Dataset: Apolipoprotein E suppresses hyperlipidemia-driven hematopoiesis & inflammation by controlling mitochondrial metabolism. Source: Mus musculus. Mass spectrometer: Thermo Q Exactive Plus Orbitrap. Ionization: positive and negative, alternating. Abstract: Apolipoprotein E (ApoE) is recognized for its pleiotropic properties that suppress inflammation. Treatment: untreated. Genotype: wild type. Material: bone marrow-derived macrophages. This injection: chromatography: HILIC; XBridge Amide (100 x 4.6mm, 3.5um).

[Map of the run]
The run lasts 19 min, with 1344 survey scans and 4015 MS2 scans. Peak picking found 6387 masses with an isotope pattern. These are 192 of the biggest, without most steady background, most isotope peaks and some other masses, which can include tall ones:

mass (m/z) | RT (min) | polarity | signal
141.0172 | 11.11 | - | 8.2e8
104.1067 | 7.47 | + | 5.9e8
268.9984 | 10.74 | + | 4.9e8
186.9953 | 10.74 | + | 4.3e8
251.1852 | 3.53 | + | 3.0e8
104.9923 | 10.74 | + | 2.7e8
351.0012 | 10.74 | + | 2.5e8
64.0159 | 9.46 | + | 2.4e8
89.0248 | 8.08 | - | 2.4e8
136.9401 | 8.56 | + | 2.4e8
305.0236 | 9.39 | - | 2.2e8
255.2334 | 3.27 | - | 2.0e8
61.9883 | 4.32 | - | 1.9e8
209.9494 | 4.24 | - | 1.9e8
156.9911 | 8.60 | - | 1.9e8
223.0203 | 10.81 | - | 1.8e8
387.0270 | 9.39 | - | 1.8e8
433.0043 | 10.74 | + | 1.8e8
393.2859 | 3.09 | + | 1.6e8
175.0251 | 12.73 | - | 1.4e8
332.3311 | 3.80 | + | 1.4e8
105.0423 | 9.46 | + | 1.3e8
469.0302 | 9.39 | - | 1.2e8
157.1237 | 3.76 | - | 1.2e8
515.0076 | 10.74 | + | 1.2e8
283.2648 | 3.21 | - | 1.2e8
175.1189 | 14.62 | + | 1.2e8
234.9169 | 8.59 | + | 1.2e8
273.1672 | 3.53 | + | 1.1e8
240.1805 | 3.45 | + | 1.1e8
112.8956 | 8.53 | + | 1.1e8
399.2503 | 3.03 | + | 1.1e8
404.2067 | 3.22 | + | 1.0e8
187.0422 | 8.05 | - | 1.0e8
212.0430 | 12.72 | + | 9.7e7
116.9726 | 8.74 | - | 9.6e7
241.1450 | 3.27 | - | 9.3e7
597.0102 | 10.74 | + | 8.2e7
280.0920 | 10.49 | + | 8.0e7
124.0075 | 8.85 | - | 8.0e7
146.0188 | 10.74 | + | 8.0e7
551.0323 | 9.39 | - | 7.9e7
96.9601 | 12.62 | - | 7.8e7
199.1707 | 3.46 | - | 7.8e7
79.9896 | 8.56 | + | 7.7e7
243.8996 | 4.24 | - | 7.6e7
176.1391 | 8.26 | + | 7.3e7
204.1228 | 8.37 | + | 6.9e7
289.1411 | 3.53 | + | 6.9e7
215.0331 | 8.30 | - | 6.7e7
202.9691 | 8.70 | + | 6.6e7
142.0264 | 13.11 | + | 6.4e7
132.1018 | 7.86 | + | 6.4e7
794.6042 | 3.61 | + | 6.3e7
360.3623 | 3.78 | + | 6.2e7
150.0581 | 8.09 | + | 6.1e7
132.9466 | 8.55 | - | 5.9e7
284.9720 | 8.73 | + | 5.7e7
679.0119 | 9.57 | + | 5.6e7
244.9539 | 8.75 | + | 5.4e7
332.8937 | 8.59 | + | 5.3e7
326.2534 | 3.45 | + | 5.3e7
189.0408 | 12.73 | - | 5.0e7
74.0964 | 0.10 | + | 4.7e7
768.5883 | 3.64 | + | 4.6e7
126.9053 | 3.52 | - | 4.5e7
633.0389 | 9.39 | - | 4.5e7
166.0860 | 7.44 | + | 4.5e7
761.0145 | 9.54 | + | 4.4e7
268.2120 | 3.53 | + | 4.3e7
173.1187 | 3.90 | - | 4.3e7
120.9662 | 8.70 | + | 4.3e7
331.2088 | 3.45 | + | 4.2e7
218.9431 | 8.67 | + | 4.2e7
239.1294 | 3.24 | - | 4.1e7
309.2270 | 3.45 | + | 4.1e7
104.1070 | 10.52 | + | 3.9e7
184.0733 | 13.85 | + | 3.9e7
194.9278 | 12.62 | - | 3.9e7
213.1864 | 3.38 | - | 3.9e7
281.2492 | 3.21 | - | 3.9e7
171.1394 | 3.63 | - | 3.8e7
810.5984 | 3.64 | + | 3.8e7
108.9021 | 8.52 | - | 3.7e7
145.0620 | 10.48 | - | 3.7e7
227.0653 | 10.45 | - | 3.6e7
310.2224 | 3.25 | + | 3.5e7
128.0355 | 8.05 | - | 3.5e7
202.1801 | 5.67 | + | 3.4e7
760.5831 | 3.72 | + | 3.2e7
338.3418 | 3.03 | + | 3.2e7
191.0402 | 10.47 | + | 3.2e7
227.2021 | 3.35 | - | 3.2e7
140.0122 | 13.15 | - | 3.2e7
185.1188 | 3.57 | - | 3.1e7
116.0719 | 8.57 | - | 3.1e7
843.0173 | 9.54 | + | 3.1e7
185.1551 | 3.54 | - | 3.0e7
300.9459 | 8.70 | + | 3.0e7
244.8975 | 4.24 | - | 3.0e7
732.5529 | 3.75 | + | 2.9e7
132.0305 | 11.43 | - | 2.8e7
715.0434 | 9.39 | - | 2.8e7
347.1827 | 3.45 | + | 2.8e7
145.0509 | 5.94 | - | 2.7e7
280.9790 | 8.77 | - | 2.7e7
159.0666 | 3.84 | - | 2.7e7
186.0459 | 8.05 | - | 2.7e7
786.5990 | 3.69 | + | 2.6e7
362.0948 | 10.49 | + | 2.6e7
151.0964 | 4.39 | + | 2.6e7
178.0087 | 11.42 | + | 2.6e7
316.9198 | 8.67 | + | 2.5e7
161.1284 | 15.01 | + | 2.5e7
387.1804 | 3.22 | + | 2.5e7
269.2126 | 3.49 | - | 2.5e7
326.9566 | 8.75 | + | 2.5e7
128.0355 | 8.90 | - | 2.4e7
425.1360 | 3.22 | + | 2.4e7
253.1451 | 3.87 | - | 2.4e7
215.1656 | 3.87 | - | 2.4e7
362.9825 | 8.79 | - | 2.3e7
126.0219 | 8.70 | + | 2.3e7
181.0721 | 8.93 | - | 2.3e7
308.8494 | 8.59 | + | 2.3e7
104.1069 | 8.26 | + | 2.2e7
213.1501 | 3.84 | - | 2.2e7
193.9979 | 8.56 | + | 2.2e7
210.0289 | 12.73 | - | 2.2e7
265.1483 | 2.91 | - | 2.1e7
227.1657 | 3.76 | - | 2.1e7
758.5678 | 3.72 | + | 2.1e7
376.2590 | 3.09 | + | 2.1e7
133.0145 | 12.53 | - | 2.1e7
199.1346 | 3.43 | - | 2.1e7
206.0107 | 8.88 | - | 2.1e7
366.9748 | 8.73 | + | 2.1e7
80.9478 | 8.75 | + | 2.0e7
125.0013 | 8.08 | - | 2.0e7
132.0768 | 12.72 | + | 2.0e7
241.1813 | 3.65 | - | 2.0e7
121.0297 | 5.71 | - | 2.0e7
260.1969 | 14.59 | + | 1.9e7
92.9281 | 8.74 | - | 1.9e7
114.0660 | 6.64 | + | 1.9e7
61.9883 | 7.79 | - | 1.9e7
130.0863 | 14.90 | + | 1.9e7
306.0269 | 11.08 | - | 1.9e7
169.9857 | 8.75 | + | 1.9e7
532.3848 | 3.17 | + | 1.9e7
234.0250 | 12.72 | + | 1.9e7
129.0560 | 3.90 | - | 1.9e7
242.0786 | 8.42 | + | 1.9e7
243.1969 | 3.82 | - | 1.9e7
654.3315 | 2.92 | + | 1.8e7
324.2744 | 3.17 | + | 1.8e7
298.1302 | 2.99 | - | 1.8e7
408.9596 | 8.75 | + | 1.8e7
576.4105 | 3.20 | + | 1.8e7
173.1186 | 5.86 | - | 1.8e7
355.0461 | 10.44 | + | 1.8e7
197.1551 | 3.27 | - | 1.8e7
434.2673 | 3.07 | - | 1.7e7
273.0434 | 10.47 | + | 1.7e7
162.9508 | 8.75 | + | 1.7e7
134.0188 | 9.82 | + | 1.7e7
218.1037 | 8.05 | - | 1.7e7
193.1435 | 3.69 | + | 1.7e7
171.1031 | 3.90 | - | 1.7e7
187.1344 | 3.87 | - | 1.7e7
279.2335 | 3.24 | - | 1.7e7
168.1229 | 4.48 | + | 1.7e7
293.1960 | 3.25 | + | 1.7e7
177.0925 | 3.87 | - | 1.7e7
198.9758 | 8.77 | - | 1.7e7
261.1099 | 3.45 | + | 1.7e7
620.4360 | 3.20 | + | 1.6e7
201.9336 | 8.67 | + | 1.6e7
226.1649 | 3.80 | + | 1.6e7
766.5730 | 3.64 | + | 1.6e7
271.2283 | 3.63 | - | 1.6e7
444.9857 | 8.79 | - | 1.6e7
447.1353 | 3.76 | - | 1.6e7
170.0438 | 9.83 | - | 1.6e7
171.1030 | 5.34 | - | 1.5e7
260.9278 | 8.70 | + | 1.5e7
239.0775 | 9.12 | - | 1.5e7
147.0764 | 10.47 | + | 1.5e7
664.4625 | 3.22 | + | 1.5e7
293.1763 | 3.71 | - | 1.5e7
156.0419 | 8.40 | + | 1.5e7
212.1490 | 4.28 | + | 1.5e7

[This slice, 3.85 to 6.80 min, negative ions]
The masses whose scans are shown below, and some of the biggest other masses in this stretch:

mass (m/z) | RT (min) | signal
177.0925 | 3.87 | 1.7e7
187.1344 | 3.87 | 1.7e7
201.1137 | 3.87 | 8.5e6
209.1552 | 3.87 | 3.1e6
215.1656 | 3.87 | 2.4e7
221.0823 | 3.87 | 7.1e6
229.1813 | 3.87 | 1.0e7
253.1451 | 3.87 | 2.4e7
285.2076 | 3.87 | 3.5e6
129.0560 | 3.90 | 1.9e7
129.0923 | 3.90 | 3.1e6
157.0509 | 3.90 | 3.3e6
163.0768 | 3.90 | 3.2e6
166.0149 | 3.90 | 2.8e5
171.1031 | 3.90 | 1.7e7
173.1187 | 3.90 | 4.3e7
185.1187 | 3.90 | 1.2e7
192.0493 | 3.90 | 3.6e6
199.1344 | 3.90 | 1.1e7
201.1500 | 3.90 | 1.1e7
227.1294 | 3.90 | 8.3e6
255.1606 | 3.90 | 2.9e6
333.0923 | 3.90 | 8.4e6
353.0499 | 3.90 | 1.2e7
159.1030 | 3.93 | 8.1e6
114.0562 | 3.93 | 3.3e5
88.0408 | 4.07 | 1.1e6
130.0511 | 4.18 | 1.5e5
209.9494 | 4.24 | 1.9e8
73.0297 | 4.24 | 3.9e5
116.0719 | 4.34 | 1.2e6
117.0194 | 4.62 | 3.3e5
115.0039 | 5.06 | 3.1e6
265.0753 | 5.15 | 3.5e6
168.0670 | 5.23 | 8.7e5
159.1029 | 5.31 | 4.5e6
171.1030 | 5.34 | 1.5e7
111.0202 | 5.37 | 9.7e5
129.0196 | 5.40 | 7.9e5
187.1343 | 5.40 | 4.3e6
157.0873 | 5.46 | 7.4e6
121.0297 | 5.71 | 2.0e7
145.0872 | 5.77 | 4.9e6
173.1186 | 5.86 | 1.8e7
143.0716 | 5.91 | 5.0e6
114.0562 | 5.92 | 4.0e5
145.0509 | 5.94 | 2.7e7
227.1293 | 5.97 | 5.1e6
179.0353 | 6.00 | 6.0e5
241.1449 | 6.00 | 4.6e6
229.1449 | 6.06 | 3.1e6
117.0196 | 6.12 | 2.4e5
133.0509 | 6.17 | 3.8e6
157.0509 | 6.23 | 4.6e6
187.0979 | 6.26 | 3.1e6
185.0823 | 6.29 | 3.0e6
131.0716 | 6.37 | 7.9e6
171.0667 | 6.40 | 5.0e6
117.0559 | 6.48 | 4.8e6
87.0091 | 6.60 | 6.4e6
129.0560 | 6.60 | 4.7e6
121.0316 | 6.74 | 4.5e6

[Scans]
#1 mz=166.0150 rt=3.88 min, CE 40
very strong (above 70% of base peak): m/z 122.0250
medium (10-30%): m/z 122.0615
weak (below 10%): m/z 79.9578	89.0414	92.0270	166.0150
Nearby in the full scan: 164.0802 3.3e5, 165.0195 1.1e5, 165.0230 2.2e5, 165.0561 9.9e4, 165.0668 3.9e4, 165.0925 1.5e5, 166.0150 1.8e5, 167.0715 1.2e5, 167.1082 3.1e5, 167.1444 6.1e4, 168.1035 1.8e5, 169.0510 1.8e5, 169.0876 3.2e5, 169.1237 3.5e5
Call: Tentatively 4-Nitrobenzoic acid, O=C(O)c1ccc([N+](=O)[O-])cc1 (C7H5NO4, [M-H]-). Estimated probability 0.51.
Peak assignments: 122.0250 C6H4NO2- | 166.0150 precursor
Ranked candidates for C7H5NO4 [M-H]-: 4-Nitrobenzoic acid, O=C(O)c1ccc([N+](=O)[O-])cc1 (51%) | 3-Nitrobenzoic acid, O=C(O)c1cccc([N+](=O)[O-])c1 (3%) | none of these (46%)

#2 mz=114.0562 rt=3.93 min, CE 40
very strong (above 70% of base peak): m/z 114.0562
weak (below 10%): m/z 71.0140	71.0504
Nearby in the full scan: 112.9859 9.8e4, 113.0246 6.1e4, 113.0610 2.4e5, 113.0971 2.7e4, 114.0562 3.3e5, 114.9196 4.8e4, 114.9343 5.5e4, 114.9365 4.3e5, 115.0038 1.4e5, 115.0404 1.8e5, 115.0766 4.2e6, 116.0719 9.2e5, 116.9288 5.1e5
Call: C5H8NO2-; most likely C5H9NO2 as [M-H]-. No structure assigned. Estimated probability 0.93.
Peak assignments: 71.0140 C3H3O2- | 71.0504 C4H7O- | 114.0562 precursor

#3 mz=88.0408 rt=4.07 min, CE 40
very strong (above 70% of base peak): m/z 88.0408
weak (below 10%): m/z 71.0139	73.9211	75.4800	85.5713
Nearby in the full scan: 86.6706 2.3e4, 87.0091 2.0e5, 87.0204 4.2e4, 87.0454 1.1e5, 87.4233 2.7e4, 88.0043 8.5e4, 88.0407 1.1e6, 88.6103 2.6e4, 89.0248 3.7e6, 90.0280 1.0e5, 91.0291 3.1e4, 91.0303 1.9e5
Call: Ion formula probably C3H6NO2-.

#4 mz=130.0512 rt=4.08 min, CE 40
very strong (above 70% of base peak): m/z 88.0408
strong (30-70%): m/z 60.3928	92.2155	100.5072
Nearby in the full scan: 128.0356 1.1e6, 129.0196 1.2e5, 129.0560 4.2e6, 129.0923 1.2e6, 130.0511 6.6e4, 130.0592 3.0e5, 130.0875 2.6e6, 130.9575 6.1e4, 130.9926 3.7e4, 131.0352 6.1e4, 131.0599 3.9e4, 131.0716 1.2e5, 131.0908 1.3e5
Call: Composition C5H8NO3-; not identified further. A better scan would help confirm this. The spectrum may be mixed.

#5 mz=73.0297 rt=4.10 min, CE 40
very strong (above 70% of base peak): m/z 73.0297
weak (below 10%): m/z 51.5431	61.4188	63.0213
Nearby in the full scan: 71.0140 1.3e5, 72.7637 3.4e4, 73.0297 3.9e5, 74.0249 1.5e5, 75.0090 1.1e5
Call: Ion formula probably C3H5O2-. Possibly formed in the source.

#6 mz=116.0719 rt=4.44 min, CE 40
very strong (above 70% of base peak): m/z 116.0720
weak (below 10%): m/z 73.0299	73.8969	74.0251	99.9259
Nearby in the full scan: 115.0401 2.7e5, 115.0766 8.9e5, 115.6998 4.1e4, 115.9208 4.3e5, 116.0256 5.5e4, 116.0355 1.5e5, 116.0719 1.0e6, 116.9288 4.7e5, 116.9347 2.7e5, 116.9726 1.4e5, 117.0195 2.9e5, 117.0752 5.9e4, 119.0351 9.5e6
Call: Composition C5H10NO2-; not identified further. Estimated probability 0.98.
Peak assignments: 73.0299 C3H5O2- | 74.0251 C2H4NO2- | 116.0720 precursor

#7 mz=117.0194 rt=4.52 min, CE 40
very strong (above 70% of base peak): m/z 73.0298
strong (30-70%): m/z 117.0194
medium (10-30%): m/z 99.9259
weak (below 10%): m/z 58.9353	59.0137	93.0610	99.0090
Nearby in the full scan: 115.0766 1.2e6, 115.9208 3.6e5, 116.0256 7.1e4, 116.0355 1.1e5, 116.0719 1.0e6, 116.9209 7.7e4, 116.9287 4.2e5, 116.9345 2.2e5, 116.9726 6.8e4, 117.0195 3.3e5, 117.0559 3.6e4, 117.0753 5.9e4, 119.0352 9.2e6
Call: Composition C4H5O4-; not identified further. Estimated probability 1.00.
Peak assignments: 59.0137 C2H3O2- | 73.0298 C3H5O2- | 99.0090 C4H3O3- | 117.0194 precursor

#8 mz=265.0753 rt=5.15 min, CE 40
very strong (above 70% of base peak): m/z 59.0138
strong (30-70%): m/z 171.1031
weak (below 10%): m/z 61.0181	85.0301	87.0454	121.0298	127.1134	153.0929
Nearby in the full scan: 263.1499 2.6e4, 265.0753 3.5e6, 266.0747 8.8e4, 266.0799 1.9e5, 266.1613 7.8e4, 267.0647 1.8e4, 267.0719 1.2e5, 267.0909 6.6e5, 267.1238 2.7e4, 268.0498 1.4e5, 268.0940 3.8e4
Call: Formula only (level 4): C10H18O6S, [M-H]-.
Peak assignments: 59.0138 C2H3O2- | 87.0454 C4H7O2- | 171.1031 C9H15O3-

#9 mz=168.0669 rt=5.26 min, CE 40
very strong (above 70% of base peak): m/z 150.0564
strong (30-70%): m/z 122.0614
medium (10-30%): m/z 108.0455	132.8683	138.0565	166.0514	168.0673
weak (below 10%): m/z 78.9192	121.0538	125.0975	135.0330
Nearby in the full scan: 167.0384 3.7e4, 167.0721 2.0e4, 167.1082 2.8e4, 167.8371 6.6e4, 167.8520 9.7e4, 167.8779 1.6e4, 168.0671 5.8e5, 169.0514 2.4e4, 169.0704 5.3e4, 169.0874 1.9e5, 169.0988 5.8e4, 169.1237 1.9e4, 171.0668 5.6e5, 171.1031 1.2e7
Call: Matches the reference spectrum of pyridoxine. Formula C8H11NO3, ion [M-H]-, structure C(O)c1cnc(C)c(O)c1CO. Class: Pyridines and derivatives.
Peak assignments: 108.0455 C6H6NO- | 122.0614 C7H8NO- | 138.0565 C7H8NO2- | 150.0564 C8H8NO2- | 168.0673 precursor

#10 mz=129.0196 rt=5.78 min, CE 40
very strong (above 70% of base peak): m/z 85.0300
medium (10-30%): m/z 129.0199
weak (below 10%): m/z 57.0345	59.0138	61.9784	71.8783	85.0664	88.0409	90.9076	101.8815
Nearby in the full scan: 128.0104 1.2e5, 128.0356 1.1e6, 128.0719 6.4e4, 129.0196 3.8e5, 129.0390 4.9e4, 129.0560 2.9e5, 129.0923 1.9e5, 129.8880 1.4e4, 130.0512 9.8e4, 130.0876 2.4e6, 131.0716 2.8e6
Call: C5H5O4-; most likely C5H6O4 as [M-H]-. No structure assigned. Estimated probability 0.98.
Peak assignments: 59.0138 C2H3O2- | 85.0300 C4H5O2- | 129.0199 precursor
Ranked candidates for C5H6O4 [M-H]-: Itaconic acid, C=C(CC(=O)O)C(=O)O (20%) | 3-hydroxy-4-oxopent-2-enoic acid, CC(=O)C(O)=CC(=O)O (4%) | none of these (76%)

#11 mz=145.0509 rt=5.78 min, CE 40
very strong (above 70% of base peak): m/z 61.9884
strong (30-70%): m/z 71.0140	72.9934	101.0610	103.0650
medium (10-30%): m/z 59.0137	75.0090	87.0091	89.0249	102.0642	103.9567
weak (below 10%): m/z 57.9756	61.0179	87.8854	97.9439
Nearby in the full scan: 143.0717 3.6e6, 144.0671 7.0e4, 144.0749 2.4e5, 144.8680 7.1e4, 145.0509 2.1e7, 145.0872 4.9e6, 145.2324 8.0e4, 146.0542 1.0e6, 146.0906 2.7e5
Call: Composition C6H9O4-; not identified further. Estimated probability 0.98.
Peak assignments: 59.0137 C2H3O2- | 71.0140 C3H3O2- | 72.9934 C2HO3- | 75.0090 C2H3O3- | 87.0091 C3H3O3- | 89.0249 C3H5O3- | 101.0610 C5H9O2-

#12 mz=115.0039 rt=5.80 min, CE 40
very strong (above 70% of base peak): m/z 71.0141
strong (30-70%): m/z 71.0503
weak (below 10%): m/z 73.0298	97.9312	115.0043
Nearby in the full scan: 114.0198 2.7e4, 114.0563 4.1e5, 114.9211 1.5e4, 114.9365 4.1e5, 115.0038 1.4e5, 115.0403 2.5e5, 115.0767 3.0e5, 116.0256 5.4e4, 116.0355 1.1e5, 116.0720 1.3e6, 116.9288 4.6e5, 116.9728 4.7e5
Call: Composition C4H3O4-; not identified further. A better scan would help confirm this. Estimated probability 0.98. The spectrum may be mixed.
Peak assignments: 71.0141 C3H3O2- | 115.0043 precursor

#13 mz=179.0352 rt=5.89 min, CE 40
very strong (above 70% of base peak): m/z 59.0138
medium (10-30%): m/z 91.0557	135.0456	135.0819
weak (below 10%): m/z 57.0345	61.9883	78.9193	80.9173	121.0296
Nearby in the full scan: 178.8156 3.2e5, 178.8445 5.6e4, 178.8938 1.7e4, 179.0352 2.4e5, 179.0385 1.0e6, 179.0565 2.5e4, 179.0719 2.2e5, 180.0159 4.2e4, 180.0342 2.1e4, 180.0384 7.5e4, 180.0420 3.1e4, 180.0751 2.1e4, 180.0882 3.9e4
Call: Small ions: 91.0557 C7H7-, 59.0138 C2H3O2-. The spectrum may be mixed.

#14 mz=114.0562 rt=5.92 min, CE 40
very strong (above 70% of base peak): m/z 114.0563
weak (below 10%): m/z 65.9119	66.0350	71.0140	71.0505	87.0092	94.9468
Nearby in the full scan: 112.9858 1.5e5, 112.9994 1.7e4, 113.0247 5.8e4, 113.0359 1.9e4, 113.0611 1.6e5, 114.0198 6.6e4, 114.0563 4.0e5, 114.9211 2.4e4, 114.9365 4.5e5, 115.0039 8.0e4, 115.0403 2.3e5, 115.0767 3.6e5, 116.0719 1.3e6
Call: C5H8NO2-; most likely C5H9NO2 as [M-H]-. No structure assigned.

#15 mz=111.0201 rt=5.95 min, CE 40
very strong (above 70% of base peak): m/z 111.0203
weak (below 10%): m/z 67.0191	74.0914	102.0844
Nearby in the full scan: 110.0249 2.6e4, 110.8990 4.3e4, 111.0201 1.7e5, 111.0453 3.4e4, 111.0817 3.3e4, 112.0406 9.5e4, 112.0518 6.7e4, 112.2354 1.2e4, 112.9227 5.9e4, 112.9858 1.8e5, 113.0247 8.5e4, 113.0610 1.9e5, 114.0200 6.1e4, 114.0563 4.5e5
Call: Composition C4H3N2O2-; not identified further.

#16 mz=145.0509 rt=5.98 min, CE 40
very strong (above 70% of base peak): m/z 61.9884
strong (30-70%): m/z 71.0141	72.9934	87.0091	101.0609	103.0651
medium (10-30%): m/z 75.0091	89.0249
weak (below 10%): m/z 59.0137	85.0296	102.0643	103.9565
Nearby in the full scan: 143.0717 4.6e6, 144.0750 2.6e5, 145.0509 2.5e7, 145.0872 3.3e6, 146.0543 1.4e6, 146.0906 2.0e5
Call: Composition C6H9O4-; not identified further. Estimated probability 0.98.
Peak assignments: 59.0137 C2H3O2- | 71.0141 C3H3O2- | 72.9934 C2HO3- | 75.0091 C2H3O3- | 87.0091 C3H3O3- | 89.0249 C3H5O3- | 101.0609 C5H9O2-

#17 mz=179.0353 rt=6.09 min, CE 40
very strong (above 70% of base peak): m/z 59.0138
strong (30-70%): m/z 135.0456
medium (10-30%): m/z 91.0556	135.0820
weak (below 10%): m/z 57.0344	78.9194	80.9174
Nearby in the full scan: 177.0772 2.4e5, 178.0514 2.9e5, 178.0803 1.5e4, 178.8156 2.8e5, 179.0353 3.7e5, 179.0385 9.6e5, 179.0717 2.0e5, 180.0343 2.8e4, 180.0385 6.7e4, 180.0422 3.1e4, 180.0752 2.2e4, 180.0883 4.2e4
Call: C9H7O4-; most likely C9H8O4 as [M-H]-. No structure assigned. Estimated probability 0.98.
Peak assignments: 59.0138 C2H3O2- | 91.0556 C7H7- | 135.0456 C8H7O2-
Ranked candidates for C9H8O4 [M-H]-: Aspirin, CC(=O)Oc1ccccc1C(=O)O (50%) | Phenylmalonic acid, O=C(O)C(C(=O)O)c1ccccc1 (22%) | 4-acetoxybenzoic acid, CC(=O)Oc1ccc(C(=O)O)cc1 (4%) | none of these (24%)

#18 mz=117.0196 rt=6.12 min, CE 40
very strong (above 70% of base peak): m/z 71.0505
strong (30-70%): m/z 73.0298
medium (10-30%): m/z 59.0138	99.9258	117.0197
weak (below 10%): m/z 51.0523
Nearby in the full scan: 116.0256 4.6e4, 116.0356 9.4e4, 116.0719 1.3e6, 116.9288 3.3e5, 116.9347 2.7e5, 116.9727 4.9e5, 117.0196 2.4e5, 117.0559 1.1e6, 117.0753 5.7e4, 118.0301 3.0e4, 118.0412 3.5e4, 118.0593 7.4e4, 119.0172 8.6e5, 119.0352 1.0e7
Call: Composition C4H5O4-; not identified further. The spectrum may be mixed.

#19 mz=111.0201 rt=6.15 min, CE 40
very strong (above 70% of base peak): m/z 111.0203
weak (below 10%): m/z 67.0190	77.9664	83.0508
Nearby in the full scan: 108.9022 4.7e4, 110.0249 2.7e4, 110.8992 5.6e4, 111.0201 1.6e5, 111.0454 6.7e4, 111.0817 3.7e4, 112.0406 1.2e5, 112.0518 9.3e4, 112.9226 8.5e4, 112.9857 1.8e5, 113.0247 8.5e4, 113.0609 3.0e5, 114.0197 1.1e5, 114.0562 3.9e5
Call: Composition C4H3N2O2-; not identified further.

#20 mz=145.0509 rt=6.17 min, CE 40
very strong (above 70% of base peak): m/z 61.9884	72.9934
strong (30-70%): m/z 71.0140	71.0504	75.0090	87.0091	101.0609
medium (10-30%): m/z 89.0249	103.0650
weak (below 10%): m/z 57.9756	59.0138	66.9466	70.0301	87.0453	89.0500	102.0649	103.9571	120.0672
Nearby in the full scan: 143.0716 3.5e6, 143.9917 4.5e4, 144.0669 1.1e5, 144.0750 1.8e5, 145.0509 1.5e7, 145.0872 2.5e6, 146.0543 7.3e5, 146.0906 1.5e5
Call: Composition C6H9O4-; not identified further. Estimated probability 0.98.
Peak assignments: 59.0138 C2H3O2- | 71.0140 C3H3O2- | 71.0504 C4H7O- | 72.9934 C2HO3- | 75.0090 C2H3O3- | 87.0091 C3H3O3- | 87.0453 C4H7O2- | 89.0249 C3H5O3- | 101.0609 C5H9O2-

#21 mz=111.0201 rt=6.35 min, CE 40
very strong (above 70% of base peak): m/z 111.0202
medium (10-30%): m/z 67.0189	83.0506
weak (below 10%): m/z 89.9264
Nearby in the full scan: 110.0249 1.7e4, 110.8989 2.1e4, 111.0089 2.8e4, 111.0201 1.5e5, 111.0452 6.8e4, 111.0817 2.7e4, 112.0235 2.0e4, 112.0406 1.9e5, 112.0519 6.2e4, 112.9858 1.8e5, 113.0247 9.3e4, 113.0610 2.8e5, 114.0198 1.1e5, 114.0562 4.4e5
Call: Composition C4H3N2O2-; not identified further.

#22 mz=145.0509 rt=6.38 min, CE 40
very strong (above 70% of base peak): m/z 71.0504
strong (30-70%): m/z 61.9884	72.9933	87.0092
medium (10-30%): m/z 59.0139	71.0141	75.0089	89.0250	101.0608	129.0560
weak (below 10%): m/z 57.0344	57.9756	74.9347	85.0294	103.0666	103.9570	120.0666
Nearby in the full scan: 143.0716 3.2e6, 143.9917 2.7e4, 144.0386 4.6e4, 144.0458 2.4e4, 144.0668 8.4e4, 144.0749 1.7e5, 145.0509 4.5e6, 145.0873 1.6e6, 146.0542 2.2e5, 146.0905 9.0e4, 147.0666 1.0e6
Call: Composition C6H9O4-; not identified further. Estimated probability 1.00.
Peak assignments: 57.0344 C3H5O- | 59.0139 C2H3O2- | 71.0141 C3H3O2- | 71.0504 C4H7O- | 72.9933 C2HO3- | 75.0089 C2H3O3- | 85.0294 C4H5O2- | 87.0092 C3H3O3- | 89.0250 C3H5O3- | 101.0608 C5H9O2-

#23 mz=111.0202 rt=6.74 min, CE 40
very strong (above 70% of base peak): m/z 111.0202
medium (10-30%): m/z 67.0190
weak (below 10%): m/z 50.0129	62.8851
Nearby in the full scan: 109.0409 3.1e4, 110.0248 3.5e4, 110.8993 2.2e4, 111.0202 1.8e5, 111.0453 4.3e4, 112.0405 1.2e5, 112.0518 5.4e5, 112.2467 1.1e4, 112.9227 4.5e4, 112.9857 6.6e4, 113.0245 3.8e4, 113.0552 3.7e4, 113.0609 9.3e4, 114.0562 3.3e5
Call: Composition C4H3N2O2-; not identified further.

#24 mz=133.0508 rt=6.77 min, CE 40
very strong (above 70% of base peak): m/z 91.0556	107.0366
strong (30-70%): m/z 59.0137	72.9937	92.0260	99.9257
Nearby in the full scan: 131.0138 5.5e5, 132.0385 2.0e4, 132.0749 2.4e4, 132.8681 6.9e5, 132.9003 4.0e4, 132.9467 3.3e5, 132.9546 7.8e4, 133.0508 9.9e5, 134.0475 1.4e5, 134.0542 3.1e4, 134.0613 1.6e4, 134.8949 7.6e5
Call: Ion formula probably C5H9O4-. A better scan would help confirm this. Much of the strong signal is not assigned to this ion. The spectrum may be mixed.

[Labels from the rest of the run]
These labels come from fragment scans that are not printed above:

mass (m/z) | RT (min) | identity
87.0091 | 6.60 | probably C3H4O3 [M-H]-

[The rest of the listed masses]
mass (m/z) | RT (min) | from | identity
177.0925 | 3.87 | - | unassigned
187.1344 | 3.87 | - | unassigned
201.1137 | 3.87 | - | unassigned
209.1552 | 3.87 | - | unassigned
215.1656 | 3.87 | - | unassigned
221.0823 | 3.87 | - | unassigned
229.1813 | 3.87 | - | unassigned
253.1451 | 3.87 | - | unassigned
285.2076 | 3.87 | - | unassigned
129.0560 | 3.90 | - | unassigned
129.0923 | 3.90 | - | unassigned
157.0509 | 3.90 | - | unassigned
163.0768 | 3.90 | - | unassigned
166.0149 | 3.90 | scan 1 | tentatively 4-Nitrobenzoic acid, C7H5NO4 [M-H]-
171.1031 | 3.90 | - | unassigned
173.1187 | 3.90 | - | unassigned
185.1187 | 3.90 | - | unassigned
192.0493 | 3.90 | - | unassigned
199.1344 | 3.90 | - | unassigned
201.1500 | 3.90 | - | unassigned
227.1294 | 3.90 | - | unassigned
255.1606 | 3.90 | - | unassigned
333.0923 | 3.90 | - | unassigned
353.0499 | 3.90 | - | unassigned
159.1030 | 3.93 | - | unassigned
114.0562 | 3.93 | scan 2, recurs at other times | probably C5H9NO2 [M-H]- (perhaps background, or a peak's tail)
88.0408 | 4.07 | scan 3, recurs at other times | tentatively C3H6NO2- (perhaps background, or a peak's tail)
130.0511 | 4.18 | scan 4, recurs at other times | probably C5H8NO3- (the spectrum may be mixed) (perhaps background, or a peak's tail)
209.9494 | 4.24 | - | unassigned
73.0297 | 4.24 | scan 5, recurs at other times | tentatively C3H5O2- (perhaps background, or a peak's tail)
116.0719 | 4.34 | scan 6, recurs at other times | C5H10NO2- (perhaps background, or a peak's tail)
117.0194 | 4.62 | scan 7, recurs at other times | C4H5O4- (perhaps background, or a peak's tail)
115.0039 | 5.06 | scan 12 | probably C4H3O4- (the spectrum may be mixed)
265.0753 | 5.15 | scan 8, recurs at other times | probably C10H18O6S [M-H]- (perhaps background, or a peak's tail)
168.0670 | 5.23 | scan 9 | putatively pyridoxine, C8H11NO3 [M-H]-
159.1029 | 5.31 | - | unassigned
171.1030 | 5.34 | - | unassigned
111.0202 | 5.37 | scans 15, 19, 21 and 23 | probably C4H3N2O2-
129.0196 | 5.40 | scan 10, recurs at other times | probably C5H6O4 [M-H]- (perhaps background, or a peak's tail)
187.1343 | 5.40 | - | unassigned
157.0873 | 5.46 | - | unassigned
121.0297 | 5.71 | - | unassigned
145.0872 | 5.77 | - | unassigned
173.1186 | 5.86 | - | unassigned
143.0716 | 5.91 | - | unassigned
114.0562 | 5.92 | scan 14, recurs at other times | probably C5H9NO2 [M-H]- (perhaps background, or a peak's tail)
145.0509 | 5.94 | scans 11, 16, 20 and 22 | C6H9O4-
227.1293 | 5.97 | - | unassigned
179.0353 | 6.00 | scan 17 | probably C9H8O4 [M-H]-
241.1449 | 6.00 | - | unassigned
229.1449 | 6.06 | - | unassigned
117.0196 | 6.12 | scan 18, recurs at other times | probably C4H5O4- (the spectrum may be mixed) (perhaps background, or a peak's tail)
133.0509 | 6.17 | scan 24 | tentatively C5H9O4- (the spectrum may be mixed)
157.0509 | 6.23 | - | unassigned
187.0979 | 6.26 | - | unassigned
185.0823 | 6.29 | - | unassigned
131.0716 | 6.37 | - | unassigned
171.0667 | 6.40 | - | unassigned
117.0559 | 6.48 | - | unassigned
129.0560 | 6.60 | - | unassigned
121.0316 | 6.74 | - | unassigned